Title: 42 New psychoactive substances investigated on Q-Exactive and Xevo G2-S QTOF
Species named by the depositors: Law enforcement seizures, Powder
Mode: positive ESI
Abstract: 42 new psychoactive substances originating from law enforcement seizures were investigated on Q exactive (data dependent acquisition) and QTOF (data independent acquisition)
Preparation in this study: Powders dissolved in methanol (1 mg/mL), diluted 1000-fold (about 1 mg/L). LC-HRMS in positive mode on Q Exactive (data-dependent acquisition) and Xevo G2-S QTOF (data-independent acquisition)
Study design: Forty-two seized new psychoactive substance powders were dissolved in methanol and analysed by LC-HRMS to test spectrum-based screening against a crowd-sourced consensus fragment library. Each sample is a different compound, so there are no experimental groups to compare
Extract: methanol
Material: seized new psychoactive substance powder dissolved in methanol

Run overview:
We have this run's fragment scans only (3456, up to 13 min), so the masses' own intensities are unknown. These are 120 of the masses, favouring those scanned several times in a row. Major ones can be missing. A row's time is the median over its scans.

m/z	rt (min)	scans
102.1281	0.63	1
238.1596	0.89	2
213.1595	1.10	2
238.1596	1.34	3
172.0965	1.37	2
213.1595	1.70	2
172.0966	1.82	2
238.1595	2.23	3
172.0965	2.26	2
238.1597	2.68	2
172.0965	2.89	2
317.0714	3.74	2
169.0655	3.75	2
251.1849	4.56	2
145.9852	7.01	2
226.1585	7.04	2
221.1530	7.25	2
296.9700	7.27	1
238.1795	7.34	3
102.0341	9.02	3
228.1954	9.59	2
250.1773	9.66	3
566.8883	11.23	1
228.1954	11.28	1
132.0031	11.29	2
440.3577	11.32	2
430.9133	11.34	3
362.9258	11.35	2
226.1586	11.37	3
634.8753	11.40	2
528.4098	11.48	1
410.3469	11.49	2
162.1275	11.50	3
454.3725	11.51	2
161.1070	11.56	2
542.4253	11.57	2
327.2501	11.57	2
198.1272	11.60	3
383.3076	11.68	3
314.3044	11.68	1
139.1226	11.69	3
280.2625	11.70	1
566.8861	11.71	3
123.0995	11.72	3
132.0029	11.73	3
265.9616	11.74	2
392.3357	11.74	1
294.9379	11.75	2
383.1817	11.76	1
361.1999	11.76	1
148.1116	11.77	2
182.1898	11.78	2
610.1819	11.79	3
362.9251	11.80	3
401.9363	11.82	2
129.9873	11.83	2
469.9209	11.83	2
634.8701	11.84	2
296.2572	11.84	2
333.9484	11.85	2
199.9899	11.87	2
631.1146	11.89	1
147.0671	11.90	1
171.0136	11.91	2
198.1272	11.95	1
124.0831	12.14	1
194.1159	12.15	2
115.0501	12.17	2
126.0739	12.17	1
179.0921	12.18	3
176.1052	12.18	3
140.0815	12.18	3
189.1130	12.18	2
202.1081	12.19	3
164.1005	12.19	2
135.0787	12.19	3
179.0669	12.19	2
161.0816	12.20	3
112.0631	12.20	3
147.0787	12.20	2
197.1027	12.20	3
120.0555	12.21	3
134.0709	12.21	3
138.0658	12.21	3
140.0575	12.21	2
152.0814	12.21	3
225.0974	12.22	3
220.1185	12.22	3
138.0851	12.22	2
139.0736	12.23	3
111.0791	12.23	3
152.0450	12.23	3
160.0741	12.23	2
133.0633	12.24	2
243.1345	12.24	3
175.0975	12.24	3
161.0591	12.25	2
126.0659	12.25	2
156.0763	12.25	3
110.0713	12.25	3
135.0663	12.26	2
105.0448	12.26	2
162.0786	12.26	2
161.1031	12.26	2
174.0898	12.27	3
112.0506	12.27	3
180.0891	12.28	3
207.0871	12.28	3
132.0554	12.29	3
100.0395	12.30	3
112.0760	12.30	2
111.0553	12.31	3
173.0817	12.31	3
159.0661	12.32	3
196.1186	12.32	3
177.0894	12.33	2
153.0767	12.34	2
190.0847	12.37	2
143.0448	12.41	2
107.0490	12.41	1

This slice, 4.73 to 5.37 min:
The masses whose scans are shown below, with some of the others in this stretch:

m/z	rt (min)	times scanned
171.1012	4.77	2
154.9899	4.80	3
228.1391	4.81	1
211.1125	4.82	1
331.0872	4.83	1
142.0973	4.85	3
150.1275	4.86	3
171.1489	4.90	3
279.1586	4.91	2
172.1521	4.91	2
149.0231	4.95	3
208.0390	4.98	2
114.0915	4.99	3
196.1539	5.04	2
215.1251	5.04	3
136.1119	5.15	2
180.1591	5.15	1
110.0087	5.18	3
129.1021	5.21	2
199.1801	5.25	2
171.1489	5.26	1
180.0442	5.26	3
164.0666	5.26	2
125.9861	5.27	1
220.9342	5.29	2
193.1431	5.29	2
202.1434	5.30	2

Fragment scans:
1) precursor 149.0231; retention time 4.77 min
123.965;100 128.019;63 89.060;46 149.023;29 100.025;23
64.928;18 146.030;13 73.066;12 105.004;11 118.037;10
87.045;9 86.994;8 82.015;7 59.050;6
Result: Tentative composition C8H5O3+. This spectrum alone may not be enough to confirm it. Much of the strong signal is not assigned to this ion.

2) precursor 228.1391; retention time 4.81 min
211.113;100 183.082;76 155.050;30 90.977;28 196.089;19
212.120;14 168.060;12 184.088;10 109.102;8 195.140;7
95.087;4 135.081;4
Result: Tentative composition C15H18NO+.
Annotated peaks: 95.087 = C7H11+ | 109.102 = C8H13+ | 135.081 = C9H11O+ | 155.050 = C11H7O+ | 183.082 = C13H11O+ | 211.113 = C15H15O+

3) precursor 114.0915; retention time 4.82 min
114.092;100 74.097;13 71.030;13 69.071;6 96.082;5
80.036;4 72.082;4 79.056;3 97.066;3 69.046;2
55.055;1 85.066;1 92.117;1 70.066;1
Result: Ion formula C6H12NO+; adduct and structure open.
Annotated peaks: 55.055 = C4H7+ | 69.071 = C5H9+ | 70.066 = C4H8N+ | 72.082 = C4H10N+ | 79.056 = C6H7+ | 85.066 = C5H9O+ | 96.082 = C6H10N+ | 97.066 = C6H9O+ | 114.092 = C6H12NO+ (precursor)

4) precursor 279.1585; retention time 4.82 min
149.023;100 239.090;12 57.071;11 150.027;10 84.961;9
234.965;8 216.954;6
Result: C16H23O4+; most likely C16H22O4 as [M+H]+. No structure assigned. Likely class: Benzene and substituted derivatives.
Annotated peaks: 57.071 = C4H9+ | 149.023 = C8H5O3+
Candidates for C16H22O4 [M+H]+, with the chance of each: 0.44 Dibutyl phthalate, CCCCOC(=O)c1ccccc1C(=O)OCCCC | 0.11 O=C1CCC2(CC1)OOC1(O2)C2CC3CC(C2)CC1C3 | 0.08 Diisobutyl phthalate, CC(C)COC(=O)c1ccccc1C(=O)OCC(C)C | 0.04 Butyl isobutyl phthalate, CCCCOC(=O)c1ccccc1C(=O)OCC(C)C | 0.03 Octyl hydrogen phthalate, CCCCCCCCOC(=O)c1ccccc1C(=O)O | 0.30 other

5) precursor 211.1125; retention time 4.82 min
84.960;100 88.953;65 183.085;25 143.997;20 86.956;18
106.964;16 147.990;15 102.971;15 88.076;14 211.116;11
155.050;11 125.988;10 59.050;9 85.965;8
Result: Neutral losses: C4H8 to 155.050. Low-mass fragments fit 88.076 C4H10NO+, 59.050 C3H7O+.

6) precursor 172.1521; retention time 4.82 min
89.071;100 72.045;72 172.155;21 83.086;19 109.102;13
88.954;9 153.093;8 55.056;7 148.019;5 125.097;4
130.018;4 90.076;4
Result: C9H19N2O+; most likely C9H18N2O as [M+H]+. No structure assigned. The selected precursor is its M+1 isotope peak.

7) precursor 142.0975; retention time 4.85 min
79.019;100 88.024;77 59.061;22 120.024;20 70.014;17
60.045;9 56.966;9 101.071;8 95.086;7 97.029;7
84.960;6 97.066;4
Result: C6H12N3O+; most likely C6H11N3O as [M+H]+. No structure assigned. Much of the strong signal is not assigned to this ion.

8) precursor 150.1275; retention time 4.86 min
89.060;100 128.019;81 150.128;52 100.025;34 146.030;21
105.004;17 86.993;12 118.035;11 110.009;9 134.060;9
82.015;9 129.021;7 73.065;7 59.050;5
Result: Tentative composition C10H16N+. This spectrum alone may not be enough to confirm it. Much of the strong signal is not assigned to this ion.

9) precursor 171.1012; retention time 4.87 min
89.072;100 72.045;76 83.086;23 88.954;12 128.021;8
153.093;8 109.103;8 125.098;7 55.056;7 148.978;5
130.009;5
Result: Tentative composition C9H15O3+. Another ion of the same compound would help confirm this.

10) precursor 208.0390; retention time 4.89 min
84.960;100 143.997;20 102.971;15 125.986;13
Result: Reads as calcium adduct ion (CaC7H10N3O2+).

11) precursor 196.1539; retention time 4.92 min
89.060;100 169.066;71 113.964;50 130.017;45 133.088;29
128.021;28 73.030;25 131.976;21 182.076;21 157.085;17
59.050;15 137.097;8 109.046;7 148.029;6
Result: Tentative composition C8H22NO4+. A better scan would help confirm this. Much of the strong signal is not assigned to this ion.

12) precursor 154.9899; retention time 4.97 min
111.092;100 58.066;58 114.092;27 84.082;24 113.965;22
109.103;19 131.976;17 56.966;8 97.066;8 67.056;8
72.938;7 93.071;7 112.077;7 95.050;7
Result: No annotation.

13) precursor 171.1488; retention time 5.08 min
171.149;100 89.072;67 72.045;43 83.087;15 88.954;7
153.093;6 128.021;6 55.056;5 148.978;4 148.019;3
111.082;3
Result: C9H19N2O+; most likely C9H18N2O as [M+H]+. No structure assigned.
Annotated peaks: 55.056 = C4H7+ | 72.045 = C3H6NO+ | 83.087 = C6H11+ | 89.072 = C3H9N2O+ | 111.082 = C7H11O+ | 171.149 = C9H19N2O+ (precursor)
Candidates for C9H18N2O [M+H]+, with the chance of each: 0.49 3-Cyclohexyl-1,1-dimethylurea, CN(C)C(=O)NC1CCCCC1 | 0.51 other

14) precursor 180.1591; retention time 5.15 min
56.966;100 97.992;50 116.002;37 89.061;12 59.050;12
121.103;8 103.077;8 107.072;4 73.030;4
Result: Tentative composition C8H22NO3+. Much of the strong signal is not assigned to this ion.

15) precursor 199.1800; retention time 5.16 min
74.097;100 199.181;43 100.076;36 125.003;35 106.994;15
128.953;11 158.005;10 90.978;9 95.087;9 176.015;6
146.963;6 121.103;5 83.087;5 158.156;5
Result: C11H23N2O+; most likely C11H22N2O as [M+H]+. No structure assigned. Likely class: Organic carbonic acids and derivatives.
Annotated peaks: 74.097 = C4H12N+ | 83.087 = C6H11+ | 95.087 = C7H11+ | 100.076 = C5H10NO+ | 121.103 = C9H13+ | 158.156 = C9H20NO+ | 199.181 = C11H23N2O+ (precursor)
Candidates for C11H22N2O [M+H]+, with the chance of each: 0.36 3-cyclohexyl-1,1-diethylurea, CCN(CC)C(=O)NC1CCCCC1 | 0.64 other

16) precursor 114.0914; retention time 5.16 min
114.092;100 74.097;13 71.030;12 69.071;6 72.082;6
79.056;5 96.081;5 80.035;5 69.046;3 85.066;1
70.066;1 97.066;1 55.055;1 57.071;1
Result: C6H12NO+; most likely C6H11NO as [M+H]+. No structure assigned.
Annotated peaks: 55.055 = C4H7+ | 57.071 = C4H9+ | 69.071 = C5H9+ | 70.066 = C4H8N+ | 72.082 = C4H10N+ | 79.056 = C6H7+ | 85.066 = C5H9O+ | 96.081 = C6H10N+ | 97.066 = C6H9O+ | 114.092 = C6H12NO+ (precursor)
Candidates for C6H11NO [M+H]+, with the chance of each: 0.39 Caprolactam, OC1=NCCCCC1 | 0.03 azepan-4-one, O=C1CCCNCC1 | 0.03 2-Acetylpyrrolidine, CC(=O)C1CCCN1 | 0.55 other

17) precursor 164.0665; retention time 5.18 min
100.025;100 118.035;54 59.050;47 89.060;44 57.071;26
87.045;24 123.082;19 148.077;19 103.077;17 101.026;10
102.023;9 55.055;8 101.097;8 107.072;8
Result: Reads as magnesium adduct ion (MgC6H10N3O+). A better scan would help confirm this.

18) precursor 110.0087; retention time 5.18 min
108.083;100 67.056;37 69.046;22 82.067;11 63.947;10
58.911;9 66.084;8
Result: No annotation.

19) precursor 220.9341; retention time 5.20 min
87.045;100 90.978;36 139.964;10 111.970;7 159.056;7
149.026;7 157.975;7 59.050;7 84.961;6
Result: No annotation.

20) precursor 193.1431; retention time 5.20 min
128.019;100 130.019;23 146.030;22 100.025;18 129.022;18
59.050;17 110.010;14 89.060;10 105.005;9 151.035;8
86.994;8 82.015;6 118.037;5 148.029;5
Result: Tentative composition C12H18NO+. The selected precursor is its M+1 isotope peak.

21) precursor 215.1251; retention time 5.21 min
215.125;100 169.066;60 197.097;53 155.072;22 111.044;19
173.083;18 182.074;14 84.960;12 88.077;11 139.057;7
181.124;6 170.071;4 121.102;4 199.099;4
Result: Unknown.

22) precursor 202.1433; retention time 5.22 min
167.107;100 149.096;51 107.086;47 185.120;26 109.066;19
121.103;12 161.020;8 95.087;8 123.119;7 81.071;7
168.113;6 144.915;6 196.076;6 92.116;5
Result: C10H20NO3+; most likely C10H16O3 as [M+NH4]+. No structure assigned. Likely class: Lactones.
Annotated peaks: 81.071 = C6H9+ | 95.087 = C7H11+ | 107.086 = C8H11+ | 109.066 = C7H9O+ | 121.103 = C9H13+ | 123.119 = C9H15+ | 149.096 = C10H13O+ | 167.107 = C10H15O2+
Candidates for C10H16O3 [M+NH4]+, with the chance of each: 0.17 CC(=O)CCCCC1CCC(=O)O1 (in silico) | 0.03 CC(=O)CCC1CC(=O)OC1(C)C | 0.03 6,6-dimethyl-5-(2-oxopropyl)oxan-2-one, CC(=O)CC1CCC(=O)OC1(C)C | 0.77 other

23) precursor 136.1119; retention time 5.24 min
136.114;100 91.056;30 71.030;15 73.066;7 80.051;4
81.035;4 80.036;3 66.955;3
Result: Ion formula C9H14N+; adduct and structure open. Likely class: Benzene and substituted derivatives.
Annotated peaks: 80.051 = C5H6N+ | 91.056 = C7H7+ | 136.114 = C9H14N+ (precursor)

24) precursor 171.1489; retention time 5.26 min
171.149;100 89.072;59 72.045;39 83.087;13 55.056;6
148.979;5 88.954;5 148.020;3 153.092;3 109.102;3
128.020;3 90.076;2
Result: C9H19N2O+; most likely C9H18N2O as [M+H]+. No structure assigned.
Annotated peaks: 55.056 = C4H7+ | 72.045 = C3H6NO+ | 83.087 = C6H11+ | 89.072 = C3H9N2O+ | 109.102 = C8H13+ | 171.149 = C9H19N2O+ (precursor)
Candidates for C9H18N2O [M+H]+, with the chance of each: 0.49 3-Cyclohexyl-1,1-dimethylurea, CN(C)C(=O)NC1CCCCC1 | 0.51 other

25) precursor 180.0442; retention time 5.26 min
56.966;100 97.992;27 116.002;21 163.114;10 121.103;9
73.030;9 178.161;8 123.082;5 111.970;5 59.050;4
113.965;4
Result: Reads as calcium adduct ion (CaC6H10N3O+).

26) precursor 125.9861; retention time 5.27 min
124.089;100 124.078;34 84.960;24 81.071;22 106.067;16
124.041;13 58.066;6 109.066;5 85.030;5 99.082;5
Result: No confident match or formula.

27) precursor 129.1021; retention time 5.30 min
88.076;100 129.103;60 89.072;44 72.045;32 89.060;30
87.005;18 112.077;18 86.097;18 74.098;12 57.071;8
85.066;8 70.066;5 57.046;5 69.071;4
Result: Ion formula C6H13N2O+; adduct and structure open.
Annotated peaks: 57.046 = C2H5N2+ | 57.071 = C4H9+ | 69.071 = C5H9+ | 70.066 = C4H8N+ | 72.045 = C3H6NO+ | 74.098 = C4H12N+ | 85.066 = C5H9O+ | 86.097 = C5H12N+ | 88.076 = C4H10NO+ | 89.072 = C3H9N2O+ | 112.077 = C6H10NO+ | 129.103 = C6H13N2O+ (precursor)

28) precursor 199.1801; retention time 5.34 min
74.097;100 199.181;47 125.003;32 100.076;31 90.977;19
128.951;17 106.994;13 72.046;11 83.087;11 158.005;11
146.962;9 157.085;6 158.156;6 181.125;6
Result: C11H23N2O+; most likely C11H22N2O as [M+H]+. No structure assigned. Likely class: Organic carbonic acids and derivatives.
Annotated peaks: 72.046 = C3H6NO+ | 74.097 = C4H12N+ | 83.087 = C6H11+ | 100.076 = C5H10NO+ | 158.156 = C9H20NO+ | 199.181 = C11H23N2O+ (precursor)
Candidates for C11H22N2O [M+H]+, with the chance of each: 0.36 3-cyclohexyl-1,1-diethylurea, CCN(CC)C(=O)NC1CCCCC1 | 0.64 other

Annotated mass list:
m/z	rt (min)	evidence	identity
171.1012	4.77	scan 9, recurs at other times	tentatively C9H15O3+ (perhaps background, or a peak's tail)
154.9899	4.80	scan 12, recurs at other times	unknown (perhaps background, or a peak's tail)
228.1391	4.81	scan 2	tentatively C15H18NO+
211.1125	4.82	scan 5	unknown
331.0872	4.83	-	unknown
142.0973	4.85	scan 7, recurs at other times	probably C6H11N3O [M+H]+ (the spectrum may be mixed) (perhaps background, or a peak's tail)
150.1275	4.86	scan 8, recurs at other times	tentatively C10H16N+ (the spectrum may be mixed) (perhaps background, or a peak's tail)
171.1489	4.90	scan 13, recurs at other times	probably C9H18N2O [M+H]+ (perhaps background, or a peak's tail)
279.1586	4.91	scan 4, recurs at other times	probably C16H22O4 [M+H]+ (perhaps background, or a peak's tail)
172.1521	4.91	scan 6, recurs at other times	perhaps an isotope peak of C9H19N2O+ (perhaps background, or a peak's tail)
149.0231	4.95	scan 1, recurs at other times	tentatively C8H5O3+ (the spectrum may be mixed) (perhaps background, or a peak's tail)
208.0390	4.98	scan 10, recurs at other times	probably a calcium adduct ion (perhaps background, or a peak's tail)
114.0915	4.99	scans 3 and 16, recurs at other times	probably C6H11NO [M+H]+ (perhaps background, or a peak's tail)
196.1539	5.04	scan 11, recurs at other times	tentatively C8H22NO4+ (the spectrum may be mixed) (perhaps background, or a peak's tail)
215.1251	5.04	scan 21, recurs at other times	unknown (perhaps background, or a peak's tail)
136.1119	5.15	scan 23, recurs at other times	C9H14N+ (perhaps background, or a peak's tail)
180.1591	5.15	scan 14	tentatively C8H22NO3+ (the spectrum may be mixed)
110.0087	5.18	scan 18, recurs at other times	unknown (perhaps background, or a peak's tail)
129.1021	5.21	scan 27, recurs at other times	C6H13N2O+ (perhaps background, or a peak's tail)
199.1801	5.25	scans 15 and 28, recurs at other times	probably C11H22N2O [M+H]+ (perhaps background, or a peak's tail)
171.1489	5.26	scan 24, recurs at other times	probably C9H18N2O [M+H]+ (perhaps background, or a peak's tail)
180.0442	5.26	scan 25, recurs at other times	probably a calcium adduct ion (perhaps background, or a peak's tail)
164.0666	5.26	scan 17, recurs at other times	probably a magnesium adduct ion (perhaps background, or a peak's tail)
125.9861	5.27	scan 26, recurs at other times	unknown (perhaps background, or a peak's tail)
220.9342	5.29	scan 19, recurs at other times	unknown (perhaps background, or a peak's tail)
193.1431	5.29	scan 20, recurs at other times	perhaps an isotope peak of C12H18NO+ (perhaps background, or a peak's tail)
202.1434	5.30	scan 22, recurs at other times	probably C10H16O3 [M+NH4]+ (perhaps background, or a peak's tail)